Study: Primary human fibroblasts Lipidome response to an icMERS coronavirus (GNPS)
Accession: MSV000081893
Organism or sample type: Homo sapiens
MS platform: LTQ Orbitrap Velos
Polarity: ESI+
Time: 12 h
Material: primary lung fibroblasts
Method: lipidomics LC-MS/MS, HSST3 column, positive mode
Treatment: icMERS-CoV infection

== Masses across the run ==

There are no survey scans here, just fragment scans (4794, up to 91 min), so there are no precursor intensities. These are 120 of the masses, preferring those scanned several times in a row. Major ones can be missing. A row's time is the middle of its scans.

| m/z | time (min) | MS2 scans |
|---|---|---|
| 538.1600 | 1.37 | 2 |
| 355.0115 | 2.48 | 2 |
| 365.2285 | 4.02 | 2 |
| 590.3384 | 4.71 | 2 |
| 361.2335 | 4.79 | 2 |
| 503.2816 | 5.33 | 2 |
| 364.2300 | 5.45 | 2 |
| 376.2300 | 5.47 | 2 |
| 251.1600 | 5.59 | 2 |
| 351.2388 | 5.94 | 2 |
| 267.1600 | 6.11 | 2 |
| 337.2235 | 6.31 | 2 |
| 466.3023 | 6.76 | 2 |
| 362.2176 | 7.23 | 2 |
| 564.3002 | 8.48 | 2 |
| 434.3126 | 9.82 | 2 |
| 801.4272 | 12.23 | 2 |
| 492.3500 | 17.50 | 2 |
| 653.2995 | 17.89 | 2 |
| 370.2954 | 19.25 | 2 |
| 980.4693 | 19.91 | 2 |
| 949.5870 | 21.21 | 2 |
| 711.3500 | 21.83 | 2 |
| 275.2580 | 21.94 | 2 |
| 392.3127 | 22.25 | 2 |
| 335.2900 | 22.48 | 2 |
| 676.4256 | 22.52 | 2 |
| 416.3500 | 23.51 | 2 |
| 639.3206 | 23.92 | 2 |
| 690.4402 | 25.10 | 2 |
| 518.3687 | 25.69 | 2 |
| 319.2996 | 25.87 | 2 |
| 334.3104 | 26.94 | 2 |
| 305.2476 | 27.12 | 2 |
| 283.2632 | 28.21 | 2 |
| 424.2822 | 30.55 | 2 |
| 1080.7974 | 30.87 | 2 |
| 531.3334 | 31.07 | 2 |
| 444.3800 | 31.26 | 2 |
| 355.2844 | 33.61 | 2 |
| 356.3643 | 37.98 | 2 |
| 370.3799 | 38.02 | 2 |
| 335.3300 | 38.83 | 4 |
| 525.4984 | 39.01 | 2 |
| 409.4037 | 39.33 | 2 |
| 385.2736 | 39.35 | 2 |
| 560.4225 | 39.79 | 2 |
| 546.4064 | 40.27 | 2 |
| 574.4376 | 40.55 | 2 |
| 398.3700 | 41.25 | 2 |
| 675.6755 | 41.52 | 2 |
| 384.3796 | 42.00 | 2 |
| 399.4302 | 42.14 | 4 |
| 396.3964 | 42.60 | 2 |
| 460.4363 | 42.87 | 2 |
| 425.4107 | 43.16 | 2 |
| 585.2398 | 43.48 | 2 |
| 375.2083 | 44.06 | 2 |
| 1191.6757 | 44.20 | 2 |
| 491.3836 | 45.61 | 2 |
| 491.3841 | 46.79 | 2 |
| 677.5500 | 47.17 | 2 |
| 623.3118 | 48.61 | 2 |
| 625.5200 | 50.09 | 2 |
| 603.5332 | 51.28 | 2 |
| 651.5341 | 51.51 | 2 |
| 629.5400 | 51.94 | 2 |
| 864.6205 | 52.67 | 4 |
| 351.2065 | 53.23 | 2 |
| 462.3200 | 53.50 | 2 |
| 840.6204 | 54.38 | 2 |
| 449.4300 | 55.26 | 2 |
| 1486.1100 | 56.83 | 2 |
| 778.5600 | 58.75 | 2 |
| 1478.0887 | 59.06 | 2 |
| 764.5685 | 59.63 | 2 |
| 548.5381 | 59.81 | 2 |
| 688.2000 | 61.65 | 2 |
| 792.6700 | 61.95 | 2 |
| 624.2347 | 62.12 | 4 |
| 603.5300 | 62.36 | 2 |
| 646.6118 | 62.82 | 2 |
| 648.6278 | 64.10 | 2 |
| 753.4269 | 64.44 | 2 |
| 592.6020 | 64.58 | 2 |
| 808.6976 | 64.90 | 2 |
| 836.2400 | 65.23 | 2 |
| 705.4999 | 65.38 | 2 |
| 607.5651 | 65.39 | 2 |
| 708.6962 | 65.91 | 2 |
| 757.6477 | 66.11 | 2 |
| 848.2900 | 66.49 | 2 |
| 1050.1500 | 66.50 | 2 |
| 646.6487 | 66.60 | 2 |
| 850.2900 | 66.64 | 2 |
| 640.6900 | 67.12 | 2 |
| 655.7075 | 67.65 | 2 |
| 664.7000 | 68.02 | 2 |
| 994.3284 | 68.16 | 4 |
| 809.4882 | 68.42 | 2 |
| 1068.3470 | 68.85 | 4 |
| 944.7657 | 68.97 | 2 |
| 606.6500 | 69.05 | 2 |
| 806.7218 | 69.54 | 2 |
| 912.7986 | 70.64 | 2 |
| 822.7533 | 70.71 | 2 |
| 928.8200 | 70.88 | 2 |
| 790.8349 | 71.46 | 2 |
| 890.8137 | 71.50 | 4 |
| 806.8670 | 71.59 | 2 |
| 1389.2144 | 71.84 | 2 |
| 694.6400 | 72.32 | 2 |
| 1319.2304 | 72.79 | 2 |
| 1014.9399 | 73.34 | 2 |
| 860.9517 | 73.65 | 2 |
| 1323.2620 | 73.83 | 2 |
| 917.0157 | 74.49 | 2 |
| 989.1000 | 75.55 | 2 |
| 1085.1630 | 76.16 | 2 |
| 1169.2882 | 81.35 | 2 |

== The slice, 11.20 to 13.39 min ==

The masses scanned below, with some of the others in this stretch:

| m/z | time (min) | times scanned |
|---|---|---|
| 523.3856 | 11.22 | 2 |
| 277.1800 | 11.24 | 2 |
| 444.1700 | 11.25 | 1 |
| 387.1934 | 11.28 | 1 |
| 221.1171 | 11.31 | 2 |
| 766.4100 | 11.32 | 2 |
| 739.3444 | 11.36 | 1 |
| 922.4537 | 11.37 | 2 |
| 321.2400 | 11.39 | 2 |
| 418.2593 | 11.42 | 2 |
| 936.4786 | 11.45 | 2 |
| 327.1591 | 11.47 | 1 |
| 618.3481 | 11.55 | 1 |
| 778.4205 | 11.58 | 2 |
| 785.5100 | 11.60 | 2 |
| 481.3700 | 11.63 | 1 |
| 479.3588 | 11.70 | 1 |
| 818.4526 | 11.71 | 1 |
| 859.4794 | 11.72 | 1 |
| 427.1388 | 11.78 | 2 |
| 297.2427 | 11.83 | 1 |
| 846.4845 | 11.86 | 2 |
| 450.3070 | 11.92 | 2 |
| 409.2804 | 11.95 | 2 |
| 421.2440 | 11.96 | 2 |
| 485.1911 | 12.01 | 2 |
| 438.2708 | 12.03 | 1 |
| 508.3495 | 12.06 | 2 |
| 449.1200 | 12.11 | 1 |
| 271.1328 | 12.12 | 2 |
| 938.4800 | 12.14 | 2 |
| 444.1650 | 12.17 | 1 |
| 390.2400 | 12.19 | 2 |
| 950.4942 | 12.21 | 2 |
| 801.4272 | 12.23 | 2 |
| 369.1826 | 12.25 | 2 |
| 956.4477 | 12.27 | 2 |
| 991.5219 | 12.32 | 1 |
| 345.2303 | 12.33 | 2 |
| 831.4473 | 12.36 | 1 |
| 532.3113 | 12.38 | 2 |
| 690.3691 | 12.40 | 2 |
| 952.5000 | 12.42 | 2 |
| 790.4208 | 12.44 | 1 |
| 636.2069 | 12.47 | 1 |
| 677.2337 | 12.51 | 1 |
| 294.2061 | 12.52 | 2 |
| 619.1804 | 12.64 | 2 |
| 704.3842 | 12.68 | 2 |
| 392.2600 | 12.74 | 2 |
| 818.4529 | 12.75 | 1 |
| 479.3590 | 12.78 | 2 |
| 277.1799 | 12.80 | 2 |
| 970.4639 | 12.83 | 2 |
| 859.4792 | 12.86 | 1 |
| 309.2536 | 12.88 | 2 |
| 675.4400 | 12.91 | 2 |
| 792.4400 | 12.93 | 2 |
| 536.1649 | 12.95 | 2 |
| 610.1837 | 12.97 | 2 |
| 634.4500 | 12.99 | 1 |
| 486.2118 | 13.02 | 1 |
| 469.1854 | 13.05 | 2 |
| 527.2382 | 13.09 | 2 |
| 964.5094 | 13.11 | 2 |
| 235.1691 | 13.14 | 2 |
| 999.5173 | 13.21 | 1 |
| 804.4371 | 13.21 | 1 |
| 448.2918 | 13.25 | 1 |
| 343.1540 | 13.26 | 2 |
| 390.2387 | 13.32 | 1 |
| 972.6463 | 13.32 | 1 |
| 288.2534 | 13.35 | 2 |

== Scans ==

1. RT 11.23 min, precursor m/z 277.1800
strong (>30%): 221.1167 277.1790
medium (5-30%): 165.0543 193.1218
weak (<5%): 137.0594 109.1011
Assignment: The ion is C17H25O3+. (p = 1.00).
Annotated peaks:
  137.0594 = C8H9O2+ (C9H16O lost)
  165.0543 = C9H9O3+ (C8H16 lost)
  193.1218 = C12H17O2+ (C5H8O lost)
  221.1167 = C13H17O3+ (C4H8 lost)
  277.1790 = C17H25O3+ (precursor)

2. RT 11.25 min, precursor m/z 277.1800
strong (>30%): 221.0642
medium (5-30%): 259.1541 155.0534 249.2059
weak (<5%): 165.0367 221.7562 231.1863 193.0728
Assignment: The ion is C17H25O3+. This scan alone may not settle the call. Much of the strong signal is not assigned to this ion.

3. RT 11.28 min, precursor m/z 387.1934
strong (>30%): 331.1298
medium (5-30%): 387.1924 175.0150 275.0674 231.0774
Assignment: Mass differences fit C4H8 to 331.1298. Candidate ion formulas, none certain: C19H32O6P+ 0.24. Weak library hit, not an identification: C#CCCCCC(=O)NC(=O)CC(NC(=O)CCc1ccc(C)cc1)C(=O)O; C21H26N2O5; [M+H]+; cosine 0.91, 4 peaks.

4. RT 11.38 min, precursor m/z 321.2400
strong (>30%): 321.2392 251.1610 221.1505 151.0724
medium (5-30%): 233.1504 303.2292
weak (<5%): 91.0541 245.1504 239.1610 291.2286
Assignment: Tentative composition C18H34NaO3+. This spectrum alone may not be enough to confirm it. (p = 0.71).
Annotated peaks:
  91.0541 = C7H7+
  151.0724 = C7H12NaO2+ (C11H22O lost)
  221.1505 = C12H22NaO2+ (C6H12O lost)
  233.1504 = C13H22NaO2+ (C5H12O lost)
  239.1610 = C12H24NaO3+ (C6H10 lost)
  251.1610 = C13H24NaO3+ (C5H10 lost)
  303.2292 = C18H32NaO2+ (H2O lost)
  321.2392 = C18H34NaO3+ (precursor)

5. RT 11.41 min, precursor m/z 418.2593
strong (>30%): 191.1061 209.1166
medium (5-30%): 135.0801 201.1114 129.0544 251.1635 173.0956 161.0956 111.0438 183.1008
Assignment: Ion C24H36NO5+, likely [M+NH4]+ of C24H32O5; structure open. (p = 0.96). Likely class: Benzene and substituted derivatives.
Annotated peaks:
  111.0438 = C6H7O2+
  129.0544 = C6H9O3+
  135.0801 = C9H11O+
  161.0956 = C11H13O+
  173.0956 = C12H13O+
  183.1008 = C10H15O3+
  191.1061 = C12H15O2+
  201.1114 = C10H17O4+
  209.1166 = C12H17O3+
  251.1635 = C15H23O3+ (C9H13NO2 lost)
Chance of each structure for C24H32O5 [M+NH4]+:
  CC(C)OCC(O)COc1ccc(C(C)(C)c2ccc(OCC3CO3)cc2)cc1 (in silico) 0.17
  CCCOCC(O)COc1ccc(C(C)(C)c2ccc(OCC3CO3)cc2)cc1 0.15
  not listed 0.68

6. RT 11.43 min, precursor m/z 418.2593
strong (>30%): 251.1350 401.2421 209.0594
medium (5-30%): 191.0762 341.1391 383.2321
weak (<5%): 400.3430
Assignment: The ion is C24H36NO5+. This scan alone may not settle the call. Much of the strong signal is not assigned to this ion.

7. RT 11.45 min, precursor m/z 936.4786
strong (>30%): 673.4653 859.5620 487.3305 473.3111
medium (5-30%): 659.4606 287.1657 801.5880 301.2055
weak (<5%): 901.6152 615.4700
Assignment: Tentative composition C44H74NO20+. (p = 0.79). Likely class: Carboxylic acids and derivatives. This scan alone may not settle the call.
Annotated peaks:
  473.3111 = C25H45O8+
  487.3305 = C29H45NO5+•
  673.4653 = C40H65O8+

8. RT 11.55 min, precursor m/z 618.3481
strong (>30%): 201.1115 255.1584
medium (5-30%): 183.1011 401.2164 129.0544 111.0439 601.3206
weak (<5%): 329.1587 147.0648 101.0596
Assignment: Likely (AA-BD)3 cyclic, O=C1CCCCC(=O)OCCCCOC(=O)CCCCC(=O)OCCCCOC(=O)CCCCC(=O)OCCCCO1 (C30H48O12, [M+NH4]+). (p = 0.82).
Annotated peaks:
  101.0596 = C5H9O2+
  111.0439 = C6H7O2+
  129.0544 = C6H9O3+
  147.0648 = C6H11O4+
  183.1011 = C10H15O3+
  201.1115 = C10H17O4+
  255.1584 = C14H23O4+
  329.1587 = C16H25O7+
  401.2164 = C20H33O8+
  601.3206 = C30H49O12+ (NH3 lost)
Chance of each structure for C30H48O12 [M+NH4]+:
  (AA-BD)3 cyclic, O=C1CCCCC(=O)OCCCCOC(=O)CCCCC(=O)OCCCCOC(=O)CCCCC(=O)OCCCCO1 0.82
  not listed 0.18

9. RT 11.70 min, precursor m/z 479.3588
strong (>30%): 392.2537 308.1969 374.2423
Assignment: Candidate ion formulas, none certain: C26H47N4O4+ 0.09.

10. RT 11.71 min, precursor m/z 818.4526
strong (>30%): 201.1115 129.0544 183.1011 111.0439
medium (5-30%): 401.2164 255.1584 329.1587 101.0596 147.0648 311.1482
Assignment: Tentatively O=C1CCCCC(=O)OCCCCOC(=O)CCCCC(=O)OCCCCOC(=O)CCCCC(=O)OCCCCOC(=O)CCCCC(=O)OCCCCO1 (C40H64O16, [M+NH4]+). (p = 0.61).
Annotated peaks:
  101.0596 = C5H9O2+
  111.0439 = C6H7O2+
  129.0544 = C6H9O3+
  147.0648 = C6H11O4+
  183.1011 = C10H15O3+
  201.1115 = C10H17O4+
  255.1584 = C14H23O4+
  311.1482 = C16H23O6+
  329.1587 = C16H25O7+
  401.2164 = C20H33O8+
Chance of each structure for C40H64O16 [M+NH4]+:
  O=C1CCCCC(=O)OCCCCOC(=O)CCCCC(=O)OCCCCOC(=O)CCCCC(=O)OCCCCOC(=O)CCCCC(=O)OCCCCO1 0.61
  not listed 0.39

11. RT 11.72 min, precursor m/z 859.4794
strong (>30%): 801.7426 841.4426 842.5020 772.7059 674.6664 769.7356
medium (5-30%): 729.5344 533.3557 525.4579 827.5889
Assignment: Tentative composition C42H71N2O16+. This ion alone may not settle the call. Much of the strong signal is not assigned to this ion.

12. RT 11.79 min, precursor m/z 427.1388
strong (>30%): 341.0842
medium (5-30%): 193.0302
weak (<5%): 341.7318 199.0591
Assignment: Tentative composition C23H23O8+. This scan alone may not settle the call.

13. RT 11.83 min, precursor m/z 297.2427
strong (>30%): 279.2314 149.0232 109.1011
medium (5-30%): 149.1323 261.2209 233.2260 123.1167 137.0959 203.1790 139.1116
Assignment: Ion C18H33O3+, likely [M+H]+ of C18H32O3; structure open. (p = 0.76).
Annotated peaks:
  109.1011 = C8H13+ (C10H20O3 lost)
  123.1167 = C9H15+ (C9H18O3 lost)
  137.0959 = C9H13O+ (C9H20O2 lost)
  139.1116 = C9H15O+ (C9H18O2 lost)
  149.1323 = C11H17+ (C7H16O3 lost)
  203.1790 = C15H23+
  233.2260 = C17H29+ (CH2O2 + H2O lost)
  261.2209 = C18H29O+ (2 H2O lost)
  279.2314 = C18H31O2+ (H2O lost)

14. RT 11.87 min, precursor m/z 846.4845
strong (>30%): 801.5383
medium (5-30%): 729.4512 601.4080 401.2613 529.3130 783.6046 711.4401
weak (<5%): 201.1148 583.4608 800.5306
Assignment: Tentative composition C42H72NO16+. This scan alone may not settle the call. Much of the strong signal is not assigned to this ion.

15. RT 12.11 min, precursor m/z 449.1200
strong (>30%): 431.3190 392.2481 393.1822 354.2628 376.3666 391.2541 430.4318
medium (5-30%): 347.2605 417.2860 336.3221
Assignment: The ion is C23H22NaO8+. This ion alone may not settle the call.

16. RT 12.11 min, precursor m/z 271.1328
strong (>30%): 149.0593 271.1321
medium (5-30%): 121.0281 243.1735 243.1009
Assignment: [M+H]+ of C17H18O3; a weak lead is bis(4-ethoxyphenyl)methanone, CCOc1ccc(C(=O)c2ccc(OCC)cc2)cc1 or something close to it. (p = 0.52).
Annotated peaks:
  121.0281 = C7H5O2+ (C10H14O lost)
  149.0593 = C9H9O2+ (C8H10O lost)
  243.1009 = C15H15O3+ (C2H4 lost)
  271.1321 = C17H19O3+ (precursor)
Chance of each structure for C17H18O3 [M+H]+:
  bis(4-ethoxyphenyl)methanone, CCOc1ccc(C(=O)c2ccc(OCC)cc2)cc1 0.44
  bis(3-ethyl-4-hydroxyphenyl)methanone, CCc1cc(C(=O)c2ccc(O)c(CC)c2)ccc1O 0.03
  not listed 0.53

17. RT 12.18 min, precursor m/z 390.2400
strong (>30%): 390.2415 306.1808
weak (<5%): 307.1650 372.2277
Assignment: Ion C21H32N3O4+, likely [M+H]+ of C21H31N3O4; structure open. (p = 0.76).
Annotated peaks:
  306.1808 = C16H24N3O3+ (C5H8O lost)
  390.2415 = C21H32N3O4+ (precursor)

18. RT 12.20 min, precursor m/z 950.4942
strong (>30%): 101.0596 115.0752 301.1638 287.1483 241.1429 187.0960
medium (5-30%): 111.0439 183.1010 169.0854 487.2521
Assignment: Tentative composition C45H76NO20+. (p = 0.51).
Annotated peaks:
  101.0596 = C5H9O2+
  111.0439 = C6H7O2+
  115.0752 = C6H11O2+
  169.0854 = C9H13O3+
  183.1010 = C10H15O3+
  187.0960 = C9H15O4+
  241.1429 = C13H21O4+
  287.1483 = C14H23O6+
  301.1638 = C15H25O6+
  487.2521 = C24H39O10+

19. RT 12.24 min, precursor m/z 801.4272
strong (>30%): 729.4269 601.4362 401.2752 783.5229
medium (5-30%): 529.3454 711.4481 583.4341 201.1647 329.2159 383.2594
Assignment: Tentative composition C40H65O16+. This scan alone may not settle the call.

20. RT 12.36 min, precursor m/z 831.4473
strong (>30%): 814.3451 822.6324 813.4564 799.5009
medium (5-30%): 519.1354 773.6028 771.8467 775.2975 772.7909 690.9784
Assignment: Tentative composition C40H67N2O16+. This ion alone may not settle the call. Much of the strong signal is not assigned to this ion.

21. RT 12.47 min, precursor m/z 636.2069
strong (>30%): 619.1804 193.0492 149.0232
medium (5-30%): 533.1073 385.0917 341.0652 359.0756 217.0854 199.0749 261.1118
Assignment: Ion C33H34NO12+, likely [M+NH4]+ of C33H30O12; structure open. (p = 0.87).
Annotated peaks:
  149.0232 = C8H5O3+
  193.0492 = C10H9O4+
  199.0749 = C13H11O2+
  217.0854 = C13H13O3+
  261.1118 = C15H17O4+
  341.0652 = C18H13O7+
  359.0756 = C18H15O8+
  385.0917 = C20H17O8+
  533.1073 = C28H21O11+ (C5H13NO lost)
  619.1804 = C33H31O12+ (NH3 lost)

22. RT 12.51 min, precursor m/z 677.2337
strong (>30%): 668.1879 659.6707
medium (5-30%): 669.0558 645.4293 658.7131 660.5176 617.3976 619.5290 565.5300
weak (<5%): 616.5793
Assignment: Tentative composition C35H37N2O12+. This ion alone may not settle the call. Much of the strong signal is not assigned to this ion.

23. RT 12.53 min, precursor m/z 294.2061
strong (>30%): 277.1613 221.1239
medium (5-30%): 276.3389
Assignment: Tentative composition C17H28NO3+. Much of the strong signal is not assigned to this ion.

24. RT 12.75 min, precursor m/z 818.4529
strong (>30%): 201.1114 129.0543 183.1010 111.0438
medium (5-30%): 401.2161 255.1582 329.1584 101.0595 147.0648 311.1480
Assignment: Tentatively O=C1CCCCC(=O)OCCCCOC(=O)CCCCC(=O)OCCCCOC(=O)CCCCC(=O)OCCCCOC(=O)CCCCC(=O)OCCCCO1 (C40H64O16, [M+NH4]+). (p = 0.61).
Annotated peaks:
  101.0595 = C5H9O2+
  111.0438 = C6H7O2+
  129.0543 = C6H9O3+
  147.0648 = C6H11O4+
  183.1010 = C10H15O3+
  201.1114 = C10H17O4+
  255.1582 = C14H23O4+
  311.1480 = C16H23O6+
  329.1584 = C16H25O7+
  401.2161 = C20H33O8+
Chance of each structure for C40H64O16 [M+NH4]+:
  O=C1CCCCC(=O)OCCCCOC(=O)CCCCC(=O)OCCCCOC(=O)CCCCC(=O)OCCCCOC(=O)CCCCC(=O)OCCCCO1 0.61
  not listed 0.39

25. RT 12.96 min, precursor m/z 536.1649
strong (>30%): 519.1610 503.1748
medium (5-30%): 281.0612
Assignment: Likely siloxane background ion. This scan alone may not settle the call. (p = 0.93)

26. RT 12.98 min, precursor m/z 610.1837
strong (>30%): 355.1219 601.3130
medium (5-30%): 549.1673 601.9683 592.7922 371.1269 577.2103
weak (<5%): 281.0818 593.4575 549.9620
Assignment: Likely siloxane background ion. This scan alone may not settle the call. (p = 0.93)

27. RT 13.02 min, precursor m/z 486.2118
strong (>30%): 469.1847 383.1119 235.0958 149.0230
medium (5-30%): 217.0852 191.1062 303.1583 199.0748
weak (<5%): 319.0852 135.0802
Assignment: Ion C26H32NO8+, likely [M+NH4]+ of C26H28O8; structure open. (p = 0.79).
Annotated peaks:
  149.0230 = C8H5O3+
  191.1062 = C12H15O2+
  199.0748 = C13H11O2+
  217.0852 = C13H13O3+
  235.0958 = C13H15O4+
  303.1583 = C18H23O4+ (C8H9NO4 lost)
  383.1119 = C21H19O7+ (C5H13NO lost)
  469.1847 = C26H29O8+ (NH3 lost)
Chance of each structure for C26H28O8 [M+NH4]+:
  CC1(C)COC(=O)c2ccc(cc2)C(=O)OCC(C)(C)COC(=O)c2ccc(cc2)C(=O)OC1 0.12
  CC1(C)COC(=O)c2cccc(c2)C(=O)OCC(C)(C)COC(=O)c2cccc(c2)C(=O)OC1 0.12
  CC1(C)COC(=O)c2ccccc2C(=O)OCC(C)(C)COC(=O)c2ccccc2C(=O)OC1 0.12
  O=C1OCCCCCOC(=O)c2ccc(cc2)C(=O)OCCCCCOC(=O)c2ccc1cc2 0.04
  not listed 0.60

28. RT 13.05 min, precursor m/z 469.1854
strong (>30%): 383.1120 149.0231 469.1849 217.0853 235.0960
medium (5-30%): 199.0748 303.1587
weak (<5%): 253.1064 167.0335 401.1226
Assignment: Appears at about the same time as scan 27, and together they fit one molecule, C26H28O8, as [M+NH4]+ there and [M+H]+ here. The ion is then C26H29O8+.
Annotated peaks:
  149.0231 = C8H5O3+
  199.0748 = C13H11O2+
  217.0853 = C13H13O3+
  235.0960 = C13H15O4+
  253.1064 = C13H17O5+
  303.1587 = C18H23O4+ (C8H6O4 lost)
  383.1120 = C21H19O7+ (C5H10O lost)
  469.1849 = C26H29O8+ (precursor)

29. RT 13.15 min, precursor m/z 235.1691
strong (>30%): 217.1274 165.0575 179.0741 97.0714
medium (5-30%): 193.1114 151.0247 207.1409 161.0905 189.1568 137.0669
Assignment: The ion is C15H23O2+. This scan alone may not settle the call. Much of the strong signal is not assigned to this ion.

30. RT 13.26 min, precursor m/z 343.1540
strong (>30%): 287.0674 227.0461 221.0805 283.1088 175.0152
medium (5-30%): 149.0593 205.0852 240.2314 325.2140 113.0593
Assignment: Probably not a sample metabolite as such: calcium adduct ion, CaC14H27N2O5+. (p = 0.51)

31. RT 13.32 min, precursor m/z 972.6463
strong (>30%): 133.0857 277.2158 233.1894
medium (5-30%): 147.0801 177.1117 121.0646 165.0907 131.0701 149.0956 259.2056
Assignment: Ion C48H94NO18+, likely [M+NH4]+ of C48H90O18; structure open. (p = 0.71).
Annotated peaks:
  121.0646 = C8H9O+
  131.0701 = C6H11O3+
  133.0857 = C6H13O3+
  147.0801 = C10H11O+
  149.0956 = C10H13O+
  165.0907 = C10H13O2+
  177.1117 = C8H17O4+
  233.1894 = C16H25O+
  259.2056 = C18H27O+
  277.2158 = C18H29O2+
Chance of each structure for C48H90O18 [M+NH4]+:
  CC(C)(C)CC(C)(C)c1ccc(OCCOCCOCCOCCOCCOCCOCCOCCOCCOCCOCCOCCOCCOCCOCCOCCOCCO)cc1 0.20
  CCCCCCCCc1ccc(OCCOCCOCCOCCOCCOCCOCCOCCOCCOCCOCCOCCOCCOCCOCCOCCOCCO)cc1 0.18
  not listed 0.62

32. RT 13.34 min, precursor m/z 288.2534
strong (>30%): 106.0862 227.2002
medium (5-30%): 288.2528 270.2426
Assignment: Likely Lauryl diethanolamide, CCCCCCCCCCCC(=O)N(CCO)CCO or a close isomer (C16H33NO3, [M+H]+). (p = 0.83). Likely class: Fatty Acyls.
Annotated peaks:
  106.0862 = C4H12NO2+ (C12H22O lost)
  227.2002 = C14H27O2+ (C2H7NO lost)
  270.2426 = C16H32NO2+ (H2O lost)
  288.2528 = C16H34NO3+ (precursor)
Chance of each structure for C16H33NO3 [M+H]+:
  Lauryl diethanolamide, CCCCCCCCCCCC(=O)N(CCO)CCO 0.43
  not listed 0.57

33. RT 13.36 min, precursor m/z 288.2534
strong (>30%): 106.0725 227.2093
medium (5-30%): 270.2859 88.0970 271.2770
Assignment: Tentative composition C16H34NO3+. Much of the strong signal is not assigned to this ion.

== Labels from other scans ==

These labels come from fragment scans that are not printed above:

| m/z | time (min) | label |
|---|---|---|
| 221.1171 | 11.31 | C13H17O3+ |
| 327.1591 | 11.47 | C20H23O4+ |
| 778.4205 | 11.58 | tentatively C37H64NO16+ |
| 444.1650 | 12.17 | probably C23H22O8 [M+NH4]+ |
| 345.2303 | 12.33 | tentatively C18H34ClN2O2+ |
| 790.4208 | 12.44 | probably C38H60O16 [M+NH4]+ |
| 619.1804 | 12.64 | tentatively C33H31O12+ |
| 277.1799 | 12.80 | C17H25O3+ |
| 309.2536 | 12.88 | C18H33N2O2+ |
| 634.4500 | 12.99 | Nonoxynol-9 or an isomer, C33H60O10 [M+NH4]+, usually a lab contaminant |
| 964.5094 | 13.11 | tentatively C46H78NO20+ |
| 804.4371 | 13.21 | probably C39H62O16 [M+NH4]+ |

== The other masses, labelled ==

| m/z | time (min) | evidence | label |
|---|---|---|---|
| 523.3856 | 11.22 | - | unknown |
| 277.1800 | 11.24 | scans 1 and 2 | C17H25O3+ |
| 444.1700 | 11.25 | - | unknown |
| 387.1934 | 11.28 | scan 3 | unknown |
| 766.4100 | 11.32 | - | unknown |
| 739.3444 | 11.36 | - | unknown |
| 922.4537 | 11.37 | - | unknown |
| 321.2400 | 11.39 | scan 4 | tentatively C18H34NaO3+ |
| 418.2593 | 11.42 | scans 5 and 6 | probably C24H32O5 [M+NH4]+ |
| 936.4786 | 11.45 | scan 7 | tentatively C44H74NO20+ |
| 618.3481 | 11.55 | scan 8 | likely (AA-BD)3 cyclic, C30H48O12 [M+NH4]+, usually a lab contaminant |
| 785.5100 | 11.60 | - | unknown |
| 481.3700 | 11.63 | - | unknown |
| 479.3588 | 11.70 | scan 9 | unknown |
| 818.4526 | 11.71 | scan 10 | tentatively O=C1CCCCC(=O)OCCCCOC(=O)CCCCC(=O)OCCCCOC(=O)CCCCC(=O)OCCCCOC(=O)CCCCC(=O)OCCCCO1, C40H64O16 [M+NH4]+, usually a lab contaminant |
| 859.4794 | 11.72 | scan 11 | tentatively C42H71N2O16+ (the spectrum may be mixed) |
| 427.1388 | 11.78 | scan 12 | tentatively C23H23O8+ |
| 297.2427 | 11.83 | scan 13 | probably C18H32O3 [M+H]+ |
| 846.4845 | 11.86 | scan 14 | tentatively C42H72NO16+ (the spectrum may be mixed) |
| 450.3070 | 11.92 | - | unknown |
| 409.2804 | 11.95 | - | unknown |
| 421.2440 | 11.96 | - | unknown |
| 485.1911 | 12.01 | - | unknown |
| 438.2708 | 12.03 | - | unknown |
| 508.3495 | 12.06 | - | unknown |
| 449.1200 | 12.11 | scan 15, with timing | probably [M+Na]+ of the molecule that gives 444.1650 (C23H22O8) |
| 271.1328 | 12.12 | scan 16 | tentatively bis(4-ethoxyphenyl)methanone or an isomer, C17H18O3 [M+H]+ |
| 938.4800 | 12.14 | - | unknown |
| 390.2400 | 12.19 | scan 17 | probably C21H31N3O4 [M+H]+ |
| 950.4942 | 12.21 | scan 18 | tentatively C45H76NO20+ |
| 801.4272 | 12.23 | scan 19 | tentatively C40H65O16+ |
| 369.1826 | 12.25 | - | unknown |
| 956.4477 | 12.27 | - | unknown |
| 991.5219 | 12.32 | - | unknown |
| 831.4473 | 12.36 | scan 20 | tentatively C40H67N2O16+ (the spectrum may be mixed) |
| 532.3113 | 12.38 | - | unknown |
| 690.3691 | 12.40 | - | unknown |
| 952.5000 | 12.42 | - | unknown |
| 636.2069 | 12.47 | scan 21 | probably C33H30O12 [M+NH4]+ |
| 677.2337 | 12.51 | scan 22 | tentatively C35H37N2O12+ (the spectrum may be mixed) |
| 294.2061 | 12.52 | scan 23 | tentatively C17H28NO3+ (the spectrum may be mixed) |
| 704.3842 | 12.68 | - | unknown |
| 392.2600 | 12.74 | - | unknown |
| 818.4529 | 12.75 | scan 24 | tentatively O=C1CCCCC(=O)OCCCCOC(=O)CCCCC(=O)OCCCCOC(=O)CCCCC(=O)OCCCCOC(=O)CCCCC(=O)OCCCCO1, C40H64O16 [M+NH4]+, usually a lab contaminant |
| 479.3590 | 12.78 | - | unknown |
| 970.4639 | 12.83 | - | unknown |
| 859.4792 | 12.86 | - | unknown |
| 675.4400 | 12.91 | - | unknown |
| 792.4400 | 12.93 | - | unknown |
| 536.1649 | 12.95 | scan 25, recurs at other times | probably a siloxane background ion (perhaps background, or a peak's tail) |
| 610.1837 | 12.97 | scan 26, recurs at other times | probably a siloxane background ion (perhaps background, or a peak's tail) |
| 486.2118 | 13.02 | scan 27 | probably C26H28O8 [M+NH4]+ |
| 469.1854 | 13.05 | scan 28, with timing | probably [M+H]+ of the molecule that gives 486.2118 (C26H28O8) |
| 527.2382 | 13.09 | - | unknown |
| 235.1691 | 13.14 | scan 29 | probably C15H23O2+ (the spectrum may be mixed) |
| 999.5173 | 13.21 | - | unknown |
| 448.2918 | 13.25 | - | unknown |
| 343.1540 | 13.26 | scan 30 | probably a calcium adduct ion |
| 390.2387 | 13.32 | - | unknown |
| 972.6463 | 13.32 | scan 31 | probably C48H90O18 [M+NH4]+ |
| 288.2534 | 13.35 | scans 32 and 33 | likely Lauryl diethanolamide or an isomer, C16H33NO3 [M+H]+, usually a lab contaminant |

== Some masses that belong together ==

- At 12.17 min, 2 masses probably come from one molecule, C23H22O8: 444.1650 [M+NH4]+ and 449.1200 [M+Na]+.
- At 13.02 min, 2 masses probably come from one molecule, C26H28O8: 486.2118 [M+NH4]+ and 469.1854 [M+H]+.